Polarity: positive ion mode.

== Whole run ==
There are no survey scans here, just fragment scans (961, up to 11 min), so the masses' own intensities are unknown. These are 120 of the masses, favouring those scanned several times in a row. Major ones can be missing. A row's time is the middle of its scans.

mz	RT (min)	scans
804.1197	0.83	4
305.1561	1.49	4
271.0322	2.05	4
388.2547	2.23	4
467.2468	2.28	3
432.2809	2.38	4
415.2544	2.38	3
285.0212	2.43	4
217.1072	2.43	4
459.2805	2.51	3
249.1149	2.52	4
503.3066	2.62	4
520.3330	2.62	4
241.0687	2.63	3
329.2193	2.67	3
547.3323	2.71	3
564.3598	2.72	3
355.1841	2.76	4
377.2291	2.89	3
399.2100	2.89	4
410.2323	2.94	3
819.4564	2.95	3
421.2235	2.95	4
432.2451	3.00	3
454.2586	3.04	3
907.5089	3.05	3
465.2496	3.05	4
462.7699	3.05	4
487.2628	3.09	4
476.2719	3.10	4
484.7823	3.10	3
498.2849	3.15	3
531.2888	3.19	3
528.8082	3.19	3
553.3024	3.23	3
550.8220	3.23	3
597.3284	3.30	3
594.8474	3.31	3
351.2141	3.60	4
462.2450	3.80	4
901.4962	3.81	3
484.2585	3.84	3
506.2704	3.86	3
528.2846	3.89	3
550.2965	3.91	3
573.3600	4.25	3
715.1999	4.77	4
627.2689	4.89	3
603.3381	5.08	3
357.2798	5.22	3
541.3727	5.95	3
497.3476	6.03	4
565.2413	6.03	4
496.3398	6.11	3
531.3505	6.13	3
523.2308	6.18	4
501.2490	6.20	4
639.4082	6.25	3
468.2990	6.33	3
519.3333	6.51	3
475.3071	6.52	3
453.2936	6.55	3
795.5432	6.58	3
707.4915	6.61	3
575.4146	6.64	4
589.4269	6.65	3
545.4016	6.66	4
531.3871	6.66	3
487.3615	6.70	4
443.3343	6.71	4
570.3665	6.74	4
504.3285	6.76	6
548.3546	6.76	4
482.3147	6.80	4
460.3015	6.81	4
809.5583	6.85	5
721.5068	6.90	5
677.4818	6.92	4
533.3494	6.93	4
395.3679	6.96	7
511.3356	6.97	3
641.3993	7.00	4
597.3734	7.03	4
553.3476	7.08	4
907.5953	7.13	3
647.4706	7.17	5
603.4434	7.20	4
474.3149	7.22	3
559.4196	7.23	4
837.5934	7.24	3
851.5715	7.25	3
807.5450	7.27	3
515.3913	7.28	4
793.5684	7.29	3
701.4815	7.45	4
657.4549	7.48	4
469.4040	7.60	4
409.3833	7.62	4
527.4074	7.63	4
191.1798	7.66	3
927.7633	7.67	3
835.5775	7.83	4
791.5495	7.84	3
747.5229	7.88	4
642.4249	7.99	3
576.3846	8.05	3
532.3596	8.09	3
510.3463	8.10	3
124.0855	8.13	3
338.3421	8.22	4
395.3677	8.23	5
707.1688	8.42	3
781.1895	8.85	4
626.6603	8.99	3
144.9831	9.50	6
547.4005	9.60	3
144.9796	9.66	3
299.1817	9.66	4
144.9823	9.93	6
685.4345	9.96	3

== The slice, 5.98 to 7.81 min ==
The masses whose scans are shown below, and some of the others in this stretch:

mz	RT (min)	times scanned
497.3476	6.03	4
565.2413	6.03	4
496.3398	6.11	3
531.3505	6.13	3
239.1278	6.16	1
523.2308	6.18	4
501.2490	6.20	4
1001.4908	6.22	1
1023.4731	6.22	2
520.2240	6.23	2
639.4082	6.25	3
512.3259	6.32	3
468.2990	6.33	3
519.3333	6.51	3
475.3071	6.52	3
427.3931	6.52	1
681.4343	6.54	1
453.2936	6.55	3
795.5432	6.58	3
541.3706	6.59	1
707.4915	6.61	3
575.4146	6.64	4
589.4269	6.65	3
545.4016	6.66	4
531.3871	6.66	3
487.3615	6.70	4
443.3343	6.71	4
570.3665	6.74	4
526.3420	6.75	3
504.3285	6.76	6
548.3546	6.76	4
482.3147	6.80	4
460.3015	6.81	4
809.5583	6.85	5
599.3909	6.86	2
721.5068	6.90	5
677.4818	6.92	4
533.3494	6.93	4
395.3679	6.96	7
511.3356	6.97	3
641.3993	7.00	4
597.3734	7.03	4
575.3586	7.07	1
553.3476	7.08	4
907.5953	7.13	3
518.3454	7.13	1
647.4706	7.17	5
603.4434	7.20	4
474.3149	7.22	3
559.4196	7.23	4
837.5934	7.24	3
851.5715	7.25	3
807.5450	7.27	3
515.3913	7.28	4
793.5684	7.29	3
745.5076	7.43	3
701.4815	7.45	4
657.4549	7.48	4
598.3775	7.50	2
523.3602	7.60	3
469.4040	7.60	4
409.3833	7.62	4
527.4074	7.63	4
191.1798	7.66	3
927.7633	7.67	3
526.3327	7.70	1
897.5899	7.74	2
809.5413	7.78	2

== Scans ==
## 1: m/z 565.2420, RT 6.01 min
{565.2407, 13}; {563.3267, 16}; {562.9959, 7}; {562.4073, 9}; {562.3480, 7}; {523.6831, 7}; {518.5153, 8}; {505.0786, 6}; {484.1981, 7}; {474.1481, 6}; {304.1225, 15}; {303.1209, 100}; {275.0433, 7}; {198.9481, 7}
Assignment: Best ion formula, uncertain: C30H38NaO9+. Confidence 0.59. Likely class: Depsides and depsidones.
Fragment ions:
- 565.2407 = C30H38NaO9+ (precursor)
- 198.9481 = C4NaO8+

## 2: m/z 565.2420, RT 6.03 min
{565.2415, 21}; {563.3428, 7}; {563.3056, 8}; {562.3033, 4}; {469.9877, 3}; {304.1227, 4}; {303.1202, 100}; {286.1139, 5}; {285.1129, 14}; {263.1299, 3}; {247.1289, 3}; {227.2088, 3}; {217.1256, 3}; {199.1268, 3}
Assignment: Likely CCCCCC(=O)Cc1cc(OC)cc(O)c1C(=O)Oc1cc(CC(=O)CCCCC)c(C(=O)O)c(OC)c1 or a close isomer (C30H38O9, [M+Na]+). Confidence 0.75. Likely class: Depsides and depsidones.
Fragment ions:
- 565.2415 = C30H38NaO9+ (precursor)
- 303.1202 = C15H20NaO5+
- 285.1129 = C17H17O4+
Candidates for C30H38O9 [M+Na]+, with the chance of each:
- CCCCCC(=O)Cc1cc(OC)cc(O)c1C(=O)Oc1cc(CC(=O)CCCCC)c(C(=O)O)c(OC)c1 (16%)
- none of these (84%)

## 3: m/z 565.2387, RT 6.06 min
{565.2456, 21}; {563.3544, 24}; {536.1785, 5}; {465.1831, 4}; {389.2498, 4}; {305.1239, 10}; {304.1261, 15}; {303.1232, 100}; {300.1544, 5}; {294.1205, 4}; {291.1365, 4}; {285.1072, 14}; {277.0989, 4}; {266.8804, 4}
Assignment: [M+Na]+ of C30H38O9; a weak lead is CCCCCC(=O)Cc1cc(OC)cc(O)c1C(=O)Oc1cc(CC(=O)CCCCC)c(C(=O)O)c(OC)c1 or something close to it. Confidence 0.62.
Fragment ions:
- 565.2456 = C30H38NaO9+ (precursor)
- 305.1239 = C13H21O8+
- 303.1232 = C17H19O5+
- 291.1365 = C20H19O2+

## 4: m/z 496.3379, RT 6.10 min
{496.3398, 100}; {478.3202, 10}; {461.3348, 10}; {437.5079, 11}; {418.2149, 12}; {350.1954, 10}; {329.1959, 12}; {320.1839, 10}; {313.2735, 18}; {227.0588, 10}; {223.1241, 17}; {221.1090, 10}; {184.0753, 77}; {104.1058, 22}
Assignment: The ion is C24H51NO7P+. This scan alone may not settle the call.

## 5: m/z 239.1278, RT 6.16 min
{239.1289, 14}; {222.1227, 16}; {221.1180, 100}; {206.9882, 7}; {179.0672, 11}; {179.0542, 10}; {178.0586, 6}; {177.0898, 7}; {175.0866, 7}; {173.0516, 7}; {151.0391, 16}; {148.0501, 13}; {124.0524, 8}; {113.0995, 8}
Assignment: Ion C13H19O4+, likely [M+H]+ of C13H18O4; structure open.

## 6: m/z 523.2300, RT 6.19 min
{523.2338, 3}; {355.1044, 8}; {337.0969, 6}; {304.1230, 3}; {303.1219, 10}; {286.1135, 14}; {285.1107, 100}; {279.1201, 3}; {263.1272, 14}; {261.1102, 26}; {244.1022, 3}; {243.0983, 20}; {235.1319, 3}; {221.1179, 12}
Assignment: [M+Na]+ of C28H36O8; best candidate, uncertain: Confluentic acid, CCCCCC(=O)Cc1cc(OC)cc(O)c1C(=O)Oc1cc(CCCCC)c(C(=O)O)c(OC)c1. Confidence 0.50. Likely class: Depsides and depsidones.
Fragment ions:
- 523.2338 = C28H36NaO8+ (precursor)
- 303.1219 = C17H19O5+
- 285.1107 = C17H17O4+
- 263.1272 = C15H19O4+
- 261.1102 = C13H18NaO4+
- 243.0983 = C13H16NaO3+
- 221.1179 = C13H17O3+
Candidates for C28H36O8 [M+Na]+, with the chance of each:
- Confluentic acid, CCCCCC(=O)Cc1cc(OC)cc(O)c1C(=O)Oc1cc(CCCCC)c(C(=O)O)c(OC)c1 (50%)
- none of these (50%)

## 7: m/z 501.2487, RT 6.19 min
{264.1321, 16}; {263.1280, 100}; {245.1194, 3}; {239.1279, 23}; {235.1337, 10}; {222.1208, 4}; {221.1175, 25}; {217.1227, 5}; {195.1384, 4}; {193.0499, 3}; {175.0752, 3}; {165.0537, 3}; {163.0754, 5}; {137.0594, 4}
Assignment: Appears at about the same time as scan 6, and together they fit one molecule, C28H36O8, as [M+Na]+ there and [M+H]+ here. So this ion is probably C28H37O8+.
Fragment ions:
- 263.1280 = C15H19O4+
- 239.1279 = C13H19O4+
- 221.1175 = C13H17O3+
- 217.1227 = C14H17O2+
- 163.0754 = C10H11O2+
- 137.0594 = C8H9O2+

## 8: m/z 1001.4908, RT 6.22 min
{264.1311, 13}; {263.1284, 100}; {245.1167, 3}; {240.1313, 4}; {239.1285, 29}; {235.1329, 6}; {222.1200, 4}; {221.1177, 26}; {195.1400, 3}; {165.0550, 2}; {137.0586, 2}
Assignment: Best ion formula, uncertain: C56H73O16+. Confidence 0.68.
Fragment ions:
- 263.1284 = C15H19O4+
- 235.1329 = C14H19O3+
- 221.1177 = C13H17O3+

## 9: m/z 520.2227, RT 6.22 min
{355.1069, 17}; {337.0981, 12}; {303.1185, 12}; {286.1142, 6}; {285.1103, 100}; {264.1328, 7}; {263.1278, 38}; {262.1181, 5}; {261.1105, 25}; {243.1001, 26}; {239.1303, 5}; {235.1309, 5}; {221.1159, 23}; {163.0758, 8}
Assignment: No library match. No confident formula.

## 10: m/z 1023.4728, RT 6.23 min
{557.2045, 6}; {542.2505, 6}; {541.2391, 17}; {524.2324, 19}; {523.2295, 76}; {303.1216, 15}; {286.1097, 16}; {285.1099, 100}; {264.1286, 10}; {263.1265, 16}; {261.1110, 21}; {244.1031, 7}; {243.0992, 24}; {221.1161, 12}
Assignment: Appears at about the same time as scan 6, and together they fit one molecule, C28H36O8, as [M+Na]+ there and [2M+Na]+ here. The ion is then C56H72NaO16+.
Fragment ions:
- 303.1216 = C17H19O5+
- 285.1099 = C15H18NaO4+
- 263.1265 = C15H19O4+
- 261.1110 = C15H17O4+
- 243.0992 = C13H16NaO3+
- 221.1161 = C13H17O3+

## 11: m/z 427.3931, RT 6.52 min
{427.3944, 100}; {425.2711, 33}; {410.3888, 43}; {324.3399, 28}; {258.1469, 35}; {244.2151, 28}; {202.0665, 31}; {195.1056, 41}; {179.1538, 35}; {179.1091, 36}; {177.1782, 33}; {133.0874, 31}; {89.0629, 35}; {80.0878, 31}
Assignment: Best ion formula, uncertain: C30H51O+. Some main peaks are unassigned, so the spectrum may be mixed.

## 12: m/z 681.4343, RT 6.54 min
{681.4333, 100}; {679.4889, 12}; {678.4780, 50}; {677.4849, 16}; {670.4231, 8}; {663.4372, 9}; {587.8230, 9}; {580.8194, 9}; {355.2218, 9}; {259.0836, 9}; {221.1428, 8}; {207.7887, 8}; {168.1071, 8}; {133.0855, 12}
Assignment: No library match. No confident formula. Small ions: 133.0855 C6H13O3+. Commonly read as 133.0855 (polyethylene glycol unit), though other structures fit.

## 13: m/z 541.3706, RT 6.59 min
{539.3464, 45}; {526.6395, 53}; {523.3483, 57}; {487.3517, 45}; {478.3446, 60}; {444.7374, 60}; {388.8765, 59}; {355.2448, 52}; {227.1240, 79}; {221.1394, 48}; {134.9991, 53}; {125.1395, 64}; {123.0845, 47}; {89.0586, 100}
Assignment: Best ion formula, uncertain: C30H53O8+. This scan alone may not settle the call.

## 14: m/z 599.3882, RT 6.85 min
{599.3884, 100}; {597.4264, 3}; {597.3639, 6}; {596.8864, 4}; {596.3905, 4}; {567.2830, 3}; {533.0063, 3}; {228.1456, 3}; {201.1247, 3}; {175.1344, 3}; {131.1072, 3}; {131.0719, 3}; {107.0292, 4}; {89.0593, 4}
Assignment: Best ion formula, uncertain: C34H56NaO7+. This ion alone may not settle the call.

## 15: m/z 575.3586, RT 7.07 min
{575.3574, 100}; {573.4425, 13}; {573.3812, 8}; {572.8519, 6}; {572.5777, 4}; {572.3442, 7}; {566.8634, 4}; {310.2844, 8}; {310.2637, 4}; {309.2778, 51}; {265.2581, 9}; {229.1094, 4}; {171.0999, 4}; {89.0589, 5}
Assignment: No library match. No confident formula. Small ions: 89.0589 C4H9O2+.

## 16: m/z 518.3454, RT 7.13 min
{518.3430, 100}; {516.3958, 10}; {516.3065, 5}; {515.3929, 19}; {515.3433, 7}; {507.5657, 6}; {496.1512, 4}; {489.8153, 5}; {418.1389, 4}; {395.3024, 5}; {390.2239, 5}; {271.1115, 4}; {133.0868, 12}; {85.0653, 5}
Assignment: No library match. No confident formula. Small ions: 85.0653 C5H9O+.

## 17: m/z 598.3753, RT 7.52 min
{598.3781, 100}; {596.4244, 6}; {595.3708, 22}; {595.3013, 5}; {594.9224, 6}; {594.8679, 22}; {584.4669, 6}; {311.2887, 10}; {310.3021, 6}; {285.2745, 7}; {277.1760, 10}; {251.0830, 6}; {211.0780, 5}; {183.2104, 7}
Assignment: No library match. No confident formula.

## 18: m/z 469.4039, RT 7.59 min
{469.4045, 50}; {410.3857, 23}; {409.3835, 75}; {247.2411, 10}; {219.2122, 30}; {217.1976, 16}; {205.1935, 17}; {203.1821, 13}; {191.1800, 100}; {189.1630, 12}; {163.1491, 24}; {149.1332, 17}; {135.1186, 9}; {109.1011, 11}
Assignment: Ion C32H53O2+, likely [M+H]+ of C32H52O2; structure open. Confidence 0.83. Likely class: Prenol lipids. This scan alone may not settle the call.
Fragment ions:
- 469.4045 = C32H53O2+ (precursor)
- 409.3835 = C30H49+ (C2H4O2 lost)
- 247.2411 = C18H31+
- 191.1800 = C14H23+
- 189.1630 = C14H21+
- 149.1332 = C11H17+
- 109.1011 = C8H13+
Candidates for C32H52O2 [M+H]+, with the chance of each:
- beta-amyrin acetate, CC(=O)OC1CCC2(C)C(CCC3(C)C2CC=C2C4CC(C)(C)CCC4(C)CCC23C)C1(C)C (6%)
- CC(=O)OC1CCC2(C)C(CCC3(C)C2CC=C2C4C(C)C(C)CCC4(C)CCC23C)C1(C)C (6%)
- none of these (88%)

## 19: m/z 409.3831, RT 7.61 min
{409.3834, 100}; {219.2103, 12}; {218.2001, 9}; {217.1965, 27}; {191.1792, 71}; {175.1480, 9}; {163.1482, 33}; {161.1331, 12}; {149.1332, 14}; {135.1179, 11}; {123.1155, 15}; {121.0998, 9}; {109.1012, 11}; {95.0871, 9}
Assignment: The ion is C30H49+. May be an in-source fragment. Confidence 0.96.
Fragment ions:
- 409.3834 = C30H49+ (precursor)
- 219.2103 = C16H27+ (C14H22 lost)
- 191.1792 = C14H23+
- 175.1480 = C13H19+
- 163.1482 = C12H19+
- 161.1331 = C12H17+
- 149.1332 = C11H17+
- 109.1012 = C8H13+

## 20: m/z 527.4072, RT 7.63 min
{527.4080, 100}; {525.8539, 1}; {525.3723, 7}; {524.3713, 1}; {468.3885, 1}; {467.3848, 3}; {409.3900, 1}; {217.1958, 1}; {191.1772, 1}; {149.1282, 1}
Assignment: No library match. No confident formula. Precursor loses C2H4O2 to 467.3848. Small ions: 149.1282 C6H17N2O2+.

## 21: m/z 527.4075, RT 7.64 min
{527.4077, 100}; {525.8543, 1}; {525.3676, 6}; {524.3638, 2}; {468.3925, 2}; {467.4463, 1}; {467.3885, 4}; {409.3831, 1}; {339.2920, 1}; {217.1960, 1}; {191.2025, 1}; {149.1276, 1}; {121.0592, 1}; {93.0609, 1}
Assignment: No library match. No confident formula. Small ions: 149.1276 C6H17N2O2+.

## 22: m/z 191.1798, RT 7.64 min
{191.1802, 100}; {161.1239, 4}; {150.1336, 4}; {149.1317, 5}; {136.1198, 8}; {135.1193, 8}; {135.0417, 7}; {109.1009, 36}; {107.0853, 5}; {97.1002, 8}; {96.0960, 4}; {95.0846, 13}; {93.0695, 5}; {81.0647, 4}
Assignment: The ion is C14H23+. Confidence 0.94.
Fragment ions:
- 191.1802 = C14H23+ (precursor)
- 149.1317 = C11H17+ (C3H6 lost)
- 109.1009 = C8H13+ (C6H10 lost)
- 107.0853 = C8H11+ (C6H12 lost)
- 97.1002 = C7H13+ (C7H10 lost)
- 95.0846 = C7H11+ (C7H12 lost)
- 93.0695 = C7H9+ (C7H14 lost)

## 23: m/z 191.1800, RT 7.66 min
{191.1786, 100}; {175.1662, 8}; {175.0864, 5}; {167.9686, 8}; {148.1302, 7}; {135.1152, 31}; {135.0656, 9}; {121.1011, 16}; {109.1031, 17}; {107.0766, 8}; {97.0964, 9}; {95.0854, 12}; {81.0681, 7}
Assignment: Best ion formula, uncertain: C14H23+.

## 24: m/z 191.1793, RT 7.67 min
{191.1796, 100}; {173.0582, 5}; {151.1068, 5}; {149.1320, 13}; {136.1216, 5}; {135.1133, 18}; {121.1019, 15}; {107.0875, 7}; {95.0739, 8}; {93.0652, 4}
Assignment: The ion is C14H23+. This scan alone may not settle the call.

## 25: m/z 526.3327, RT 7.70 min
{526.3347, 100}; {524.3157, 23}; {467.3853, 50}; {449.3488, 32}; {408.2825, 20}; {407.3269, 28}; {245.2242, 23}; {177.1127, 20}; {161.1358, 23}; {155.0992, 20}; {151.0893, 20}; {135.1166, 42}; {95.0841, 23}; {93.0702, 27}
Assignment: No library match. No confident formula. Small ions: 135.1166 C10H15+, 93.0702 C7H9+.

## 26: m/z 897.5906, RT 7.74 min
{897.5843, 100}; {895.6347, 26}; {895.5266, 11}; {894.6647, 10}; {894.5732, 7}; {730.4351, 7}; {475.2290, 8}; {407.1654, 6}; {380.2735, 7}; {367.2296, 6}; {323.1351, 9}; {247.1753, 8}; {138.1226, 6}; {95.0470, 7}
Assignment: Best ion formula, uncertain: C44H90KO15+. This ion alone may not settle the call.

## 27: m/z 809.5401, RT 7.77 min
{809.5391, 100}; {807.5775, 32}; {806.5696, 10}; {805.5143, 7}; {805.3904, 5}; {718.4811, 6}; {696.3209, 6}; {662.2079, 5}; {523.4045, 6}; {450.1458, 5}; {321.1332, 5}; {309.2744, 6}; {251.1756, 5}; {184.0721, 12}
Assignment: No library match. No confident formula.

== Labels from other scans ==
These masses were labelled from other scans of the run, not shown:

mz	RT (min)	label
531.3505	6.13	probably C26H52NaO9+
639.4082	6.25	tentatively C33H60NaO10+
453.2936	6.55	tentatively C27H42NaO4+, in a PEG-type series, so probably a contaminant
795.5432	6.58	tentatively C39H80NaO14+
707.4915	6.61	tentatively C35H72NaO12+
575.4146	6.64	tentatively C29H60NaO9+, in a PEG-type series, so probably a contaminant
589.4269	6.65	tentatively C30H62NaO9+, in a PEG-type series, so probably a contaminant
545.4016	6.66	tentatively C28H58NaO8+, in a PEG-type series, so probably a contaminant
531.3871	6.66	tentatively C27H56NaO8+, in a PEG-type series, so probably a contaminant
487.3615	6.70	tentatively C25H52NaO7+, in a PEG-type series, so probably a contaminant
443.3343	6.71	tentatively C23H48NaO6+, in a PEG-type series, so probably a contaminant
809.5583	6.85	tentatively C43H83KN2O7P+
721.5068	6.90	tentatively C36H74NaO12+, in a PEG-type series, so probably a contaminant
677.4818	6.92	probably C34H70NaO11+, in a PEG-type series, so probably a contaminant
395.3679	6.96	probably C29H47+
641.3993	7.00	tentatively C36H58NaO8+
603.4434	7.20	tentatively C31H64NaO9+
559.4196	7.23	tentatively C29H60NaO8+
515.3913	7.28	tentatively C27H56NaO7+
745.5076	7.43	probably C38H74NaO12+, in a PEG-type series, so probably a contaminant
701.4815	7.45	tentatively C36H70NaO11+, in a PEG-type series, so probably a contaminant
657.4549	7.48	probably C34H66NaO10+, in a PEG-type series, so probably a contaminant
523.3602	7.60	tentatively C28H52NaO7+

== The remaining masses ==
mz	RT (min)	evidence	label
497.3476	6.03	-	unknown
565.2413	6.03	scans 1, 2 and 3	likely CCCCCC(=O)Cc1cc(OC)cc(O)c1C(=O)Oc1cc(CC(=O)CCCCC)c(C(=O)O)c(OC)c1 or an isomer, C30H38O9 [M+Na]+
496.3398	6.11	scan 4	probably C24H51NO7P+
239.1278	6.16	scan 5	probably C13H18O4 [M+H]+
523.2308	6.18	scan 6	tentatively Confluentic acid, C28H36O8 [M+Na]+
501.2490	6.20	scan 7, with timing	probably [M+H]+ of the molecule that gives 523.2308 (tentatively Confluentic acid)
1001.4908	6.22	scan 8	tentatively C56H73O16+
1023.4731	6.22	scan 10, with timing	probably [2M+Na]+ of the molecule that gives 523.2308 (tentatively Confluentic acid)
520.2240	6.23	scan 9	unknown
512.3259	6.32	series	likely a PEG-type polymer or detergent, one of a series with steps of C2H4O
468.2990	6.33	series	likely a PEG-type polymer or detergent, one of a series with steps of C2H4O
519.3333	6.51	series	likely a PEG-type polymer or detergent, one of a series with steps of C2H4O
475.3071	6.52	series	likely a PEG-type polymer or detergent, one of a series with steps of C2H4O
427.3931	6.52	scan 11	tentatively C30H51O+ (the spectrum may be mixed)
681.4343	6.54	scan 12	unknown
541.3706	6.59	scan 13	tentatively C30H53O8+
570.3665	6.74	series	likely a PEG-type polymer or detergent, one of a series with steps of C2H4O
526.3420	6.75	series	likely a PEG-type polymer or detergent, one of a series with steps of C2H4O
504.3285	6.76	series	likely a PEG-type polymer or detergent, one of a series with steps of C2H4O
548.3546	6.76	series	likely a PEG-type polymer or detergent, one of a series with steps of C2H4O
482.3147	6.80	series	likely a PEG-type polymer or detergent, one of a series with steps of C2H4O
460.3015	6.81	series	likely a PEG-type polymer or detergent, one of a series with steps of C2H4O
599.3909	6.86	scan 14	tentatively C34H56NaO7+
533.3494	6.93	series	likely a PEG-type polymer or detergent, one of a series with steps of C2H4O
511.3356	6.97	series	likely a PEG-type polymer or detergent, one of a series with steps of C2H4O
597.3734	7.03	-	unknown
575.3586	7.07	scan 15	unknown
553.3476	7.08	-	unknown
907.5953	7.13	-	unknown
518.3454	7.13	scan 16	unknown
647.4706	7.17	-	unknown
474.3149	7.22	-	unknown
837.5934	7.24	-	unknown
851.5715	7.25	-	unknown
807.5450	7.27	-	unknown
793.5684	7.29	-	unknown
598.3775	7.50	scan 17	unknown
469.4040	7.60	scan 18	probably C32H52O2 [M+H]+
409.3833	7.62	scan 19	probably C30H49+
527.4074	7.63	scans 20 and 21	unknown
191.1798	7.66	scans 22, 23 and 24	C14H23+
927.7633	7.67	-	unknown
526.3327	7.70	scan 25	unknown
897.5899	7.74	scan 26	tentatively C44H90KO15+
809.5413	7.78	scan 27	unknown

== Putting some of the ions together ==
- At 6.18 min, 3 masses probably come from one molecule, tentatively Confluentic acid (C28H36O8): 523.2308 [M+Na]+, 501.2490 [M+H]+ and 1023.4731 [2M+Na]+.